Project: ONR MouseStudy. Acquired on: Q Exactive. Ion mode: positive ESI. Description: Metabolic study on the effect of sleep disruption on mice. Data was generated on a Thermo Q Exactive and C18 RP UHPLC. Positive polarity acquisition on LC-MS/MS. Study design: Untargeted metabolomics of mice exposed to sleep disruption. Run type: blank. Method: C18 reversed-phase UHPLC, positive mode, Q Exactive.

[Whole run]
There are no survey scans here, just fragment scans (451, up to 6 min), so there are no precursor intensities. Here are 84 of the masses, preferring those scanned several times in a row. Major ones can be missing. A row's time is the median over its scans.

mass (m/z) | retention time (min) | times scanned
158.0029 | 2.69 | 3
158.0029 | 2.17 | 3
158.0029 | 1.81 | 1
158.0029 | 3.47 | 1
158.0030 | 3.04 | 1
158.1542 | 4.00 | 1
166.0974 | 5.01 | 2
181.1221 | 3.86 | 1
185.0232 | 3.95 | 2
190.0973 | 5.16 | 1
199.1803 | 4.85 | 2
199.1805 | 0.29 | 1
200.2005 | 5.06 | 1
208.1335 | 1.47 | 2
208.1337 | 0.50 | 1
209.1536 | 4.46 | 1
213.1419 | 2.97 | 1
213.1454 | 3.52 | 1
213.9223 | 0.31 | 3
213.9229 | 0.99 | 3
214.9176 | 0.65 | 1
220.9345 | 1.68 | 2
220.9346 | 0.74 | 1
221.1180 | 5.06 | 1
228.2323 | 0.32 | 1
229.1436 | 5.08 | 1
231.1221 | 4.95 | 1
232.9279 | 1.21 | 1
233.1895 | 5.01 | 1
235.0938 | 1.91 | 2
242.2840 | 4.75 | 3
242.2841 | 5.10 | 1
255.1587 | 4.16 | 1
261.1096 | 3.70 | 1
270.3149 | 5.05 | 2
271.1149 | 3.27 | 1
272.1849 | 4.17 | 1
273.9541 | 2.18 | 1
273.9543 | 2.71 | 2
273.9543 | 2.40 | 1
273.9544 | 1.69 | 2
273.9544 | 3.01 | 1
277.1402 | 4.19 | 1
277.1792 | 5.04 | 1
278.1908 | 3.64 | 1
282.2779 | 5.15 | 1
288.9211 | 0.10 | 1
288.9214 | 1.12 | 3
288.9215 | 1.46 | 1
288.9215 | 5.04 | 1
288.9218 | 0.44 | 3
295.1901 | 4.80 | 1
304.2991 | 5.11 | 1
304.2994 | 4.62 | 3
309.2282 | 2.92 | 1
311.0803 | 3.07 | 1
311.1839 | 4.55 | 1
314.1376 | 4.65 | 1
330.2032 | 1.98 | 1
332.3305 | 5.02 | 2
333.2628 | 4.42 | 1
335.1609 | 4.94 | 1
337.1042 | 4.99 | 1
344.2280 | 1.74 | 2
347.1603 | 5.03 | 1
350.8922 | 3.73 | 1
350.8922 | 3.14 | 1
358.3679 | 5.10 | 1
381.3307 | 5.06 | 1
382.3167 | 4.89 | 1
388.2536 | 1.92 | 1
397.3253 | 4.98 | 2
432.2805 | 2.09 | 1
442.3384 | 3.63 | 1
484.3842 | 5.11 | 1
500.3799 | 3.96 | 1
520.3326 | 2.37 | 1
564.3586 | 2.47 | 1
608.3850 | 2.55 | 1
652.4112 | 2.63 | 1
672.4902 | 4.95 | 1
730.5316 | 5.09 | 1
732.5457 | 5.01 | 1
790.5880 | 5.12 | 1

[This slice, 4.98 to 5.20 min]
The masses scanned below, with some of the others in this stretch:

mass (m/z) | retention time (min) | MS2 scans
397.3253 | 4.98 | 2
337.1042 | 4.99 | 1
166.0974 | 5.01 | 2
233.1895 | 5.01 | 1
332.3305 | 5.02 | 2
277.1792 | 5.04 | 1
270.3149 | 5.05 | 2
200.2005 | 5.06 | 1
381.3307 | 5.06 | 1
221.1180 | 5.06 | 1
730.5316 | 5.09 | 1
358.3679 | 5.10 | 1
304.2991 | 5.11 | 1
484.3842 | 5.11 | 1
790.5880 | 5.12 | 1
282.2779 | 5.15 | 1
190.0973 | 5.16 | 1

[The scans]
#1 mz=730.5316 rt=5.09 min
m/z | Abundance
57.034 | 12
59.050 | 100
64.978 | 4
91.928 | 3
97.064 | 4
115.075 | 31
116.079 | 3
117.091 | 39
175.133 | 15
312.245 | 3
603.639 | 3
Ion formula probably C36H76NO13+.
Peak formulas, by exact mass:
175.133 = C9H19O3+
117.091 = C6H13O2+
115.075 = C6H11O2+
97.064 = C6H9O+
59.050 = C3H7O+
57.034 = C3H5O+
Ranked candidates for C36H72O13 [M+NH4]+:
CC(O)COC(C)COC(C)COC(C)COC(C)COC(C)COC(C)COC(C)COC(C)COC(C)COC(C)COCC1CO1 (in silico) (0.12)
other (0.88)

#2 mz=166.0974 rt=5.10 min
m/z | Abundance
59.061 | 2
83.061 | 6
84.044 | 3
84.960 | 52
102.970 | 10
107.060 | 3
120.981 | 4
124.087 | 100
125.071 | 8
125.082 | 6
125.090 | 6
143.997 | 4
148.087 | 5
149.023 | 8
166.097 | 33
Ion C8H12N3O+, likely [M+H]+ of C8H11N3O; structure open.
Peak formulas, by exact mass:
166.097 = precursor
148.087 = C8H10N3+ loss of H2O
125.071 = C6H9N2O+ loss of C2H3N
124.087 = C6H10N3+ loss of C2H2O
83.061 = C4H7N2+ loss of C4H5NO
Ranked candidates for C8H11N3O [M+H]+:
N-(2,4-diaminophenyl)acetamide, CC(=O)Nc1ccc(N)cc1N (0.08)
CC(=O)Nc1cnc(C)nc1C (in silico) (0.05)
N-(2,5-dimethylpyrimidin-4-yl)acetamide, CC(=O)Nc1nc(C)ncc1C (in silico) (0.03)
other (0.84)

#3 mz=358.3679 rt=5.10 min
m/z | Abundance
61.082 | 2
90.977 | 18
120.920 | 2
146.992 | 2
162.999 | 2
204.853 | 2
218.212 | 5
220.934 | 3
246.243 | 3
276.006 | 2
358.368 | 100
Ion formula probably C22H48NO2+.

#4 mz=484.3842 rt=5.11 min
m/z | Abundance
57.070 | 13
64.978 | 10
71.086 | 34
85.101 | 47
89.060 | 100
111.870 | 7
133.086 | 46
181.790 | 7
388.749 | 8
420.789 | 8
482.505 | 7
Tentatively CCCCCCCCCCOCCOCCOCCOCCOCCOCCOCCO or a related isomer (C24H50O8, [M+NH4]+). Likely class: Organooxygen compounds.
Peak formulas, by exact mass:
133.086 = C6H13O3+
89.060 = C4H9O2+
85.101 = C6H13+
71.086 = C5H11+
57.070 = C4H9+

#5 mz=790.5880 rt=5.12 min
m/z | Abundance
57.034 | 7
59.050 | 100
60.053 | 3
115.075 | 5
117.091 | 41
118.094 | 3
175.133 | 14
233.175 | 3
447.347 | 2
[M+NH4]+ of C39H80O14, probably CC(O)COC(C)COC(C)COC(C)COC(C)COC(C)COC(C)COC(C)COC(C)COC(C)COC(C)COC(C)COC(C)CO. Likely class: Organooxygen compounds.
Peak formulas, by exact mass:
175.133 = C9H19O3+
117.091 = C6H13O2+
115.075 = C6H11O2+
59.050 = C3H7O+
57.034 = C3H5O+
Ranked candidates for C39H80O14 [M+NH4]+:
CC(O)COC(C)COC(C)COC(C)COC(C)COC(C)COC(C)COC(C)COC(C)COC(C)COC(C)COC(C)COC(C)CO (0.77)
other (0.23)

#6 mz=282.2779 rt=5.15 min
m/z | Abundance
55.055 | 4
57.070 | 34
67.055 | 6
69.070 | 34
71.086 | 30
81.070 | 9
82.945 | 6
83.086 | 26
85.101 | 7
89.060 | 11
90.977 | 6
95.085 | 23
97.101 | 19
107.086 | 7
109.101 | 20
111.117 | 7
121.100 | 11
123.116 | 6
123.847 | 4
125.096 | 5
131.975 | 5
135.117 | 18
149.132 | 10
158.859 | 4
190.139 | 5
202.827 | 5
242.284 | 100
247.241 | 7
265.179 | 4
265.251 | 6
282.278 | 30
Ion formula probably C18H36NO+. A better scan would help confirm this.
Peak formulas, by exact mass:
282.278 = precursor
265.251 = C18H33O+ loss of NH3
247.241 = C18H31+ loss of H2O + NH3
149.132 = C11H17+
135.117 = C10H15+
125.096 = C8H13O+
123.116 = C9H15+
121.100 = C9H13+
111.117 = C8H15+
109.101 = C8H13+
107.086 = C8H11+
97.101 = C7H13+
95.085 = C7H11+
85.101 = C6H13+
83.086 = C6H11+
81.070 = C6H9+
71.086 = C5H11+
69.070 = C5H9+
67.055 = C5H7+
57.070 = C4H9+

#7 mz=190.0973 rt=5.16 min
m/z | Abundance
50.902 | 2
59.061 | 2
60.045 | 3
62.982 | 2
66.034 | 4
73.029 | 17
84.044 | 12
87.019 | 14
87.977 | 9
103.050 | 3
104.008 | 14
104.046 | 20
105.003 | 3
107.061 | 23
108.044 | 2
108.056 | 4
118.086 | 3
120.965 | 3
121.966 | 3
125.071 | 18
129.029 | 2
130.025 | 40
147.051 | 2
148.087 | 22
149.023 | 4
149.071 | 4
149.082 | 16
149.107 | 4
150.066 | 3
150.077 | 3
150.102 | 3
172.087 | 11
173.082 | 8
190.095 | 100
Mass differences fit H2O to 172.087, C2H2O to 148.087.

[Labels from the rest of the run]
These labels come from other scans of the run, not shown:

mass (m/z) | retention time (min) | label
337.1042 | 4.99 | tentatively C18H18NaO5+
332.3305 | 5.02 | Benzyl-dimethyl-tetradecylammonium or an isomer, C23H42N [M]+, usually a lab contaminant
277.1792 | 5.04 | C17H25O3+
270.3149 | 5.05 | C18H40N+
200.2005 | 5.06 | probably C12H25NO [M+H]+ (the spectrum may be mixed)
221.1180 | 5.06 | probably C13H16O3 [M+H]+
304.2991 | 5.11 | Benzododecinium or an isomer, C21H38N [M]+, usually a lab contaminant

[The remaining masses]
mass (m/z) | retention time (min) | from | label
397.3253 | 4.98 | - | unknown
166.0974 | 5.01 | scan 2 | probably C8H11N3O [M+H]+
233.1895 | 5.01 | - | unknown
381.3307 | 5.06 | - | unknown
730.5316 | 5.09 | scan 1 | tentatively C36H76NO13+
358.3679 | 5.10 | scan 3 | tentatively C22H48NO2+
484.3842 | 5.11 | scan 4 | tentatively CCCCCCCCCCOCCOCCOCCOCCOCCOCCOCCO or an isomer, C24H50O8 [M+NH4]+, usually a lab contaminant
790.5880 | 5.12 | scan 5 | likely CC(O)COC(C)COC(C)COC(C)COC(C)COC(C)COC(C)COC(C)COC(C)COC(C)COC(C)COC(C)COC(C)CO, C39H80O14 [M+NH4]+, usually a lab contaminant
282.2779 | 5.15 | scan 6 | tentatively C18H36NO+
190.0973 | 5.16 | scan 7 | unknown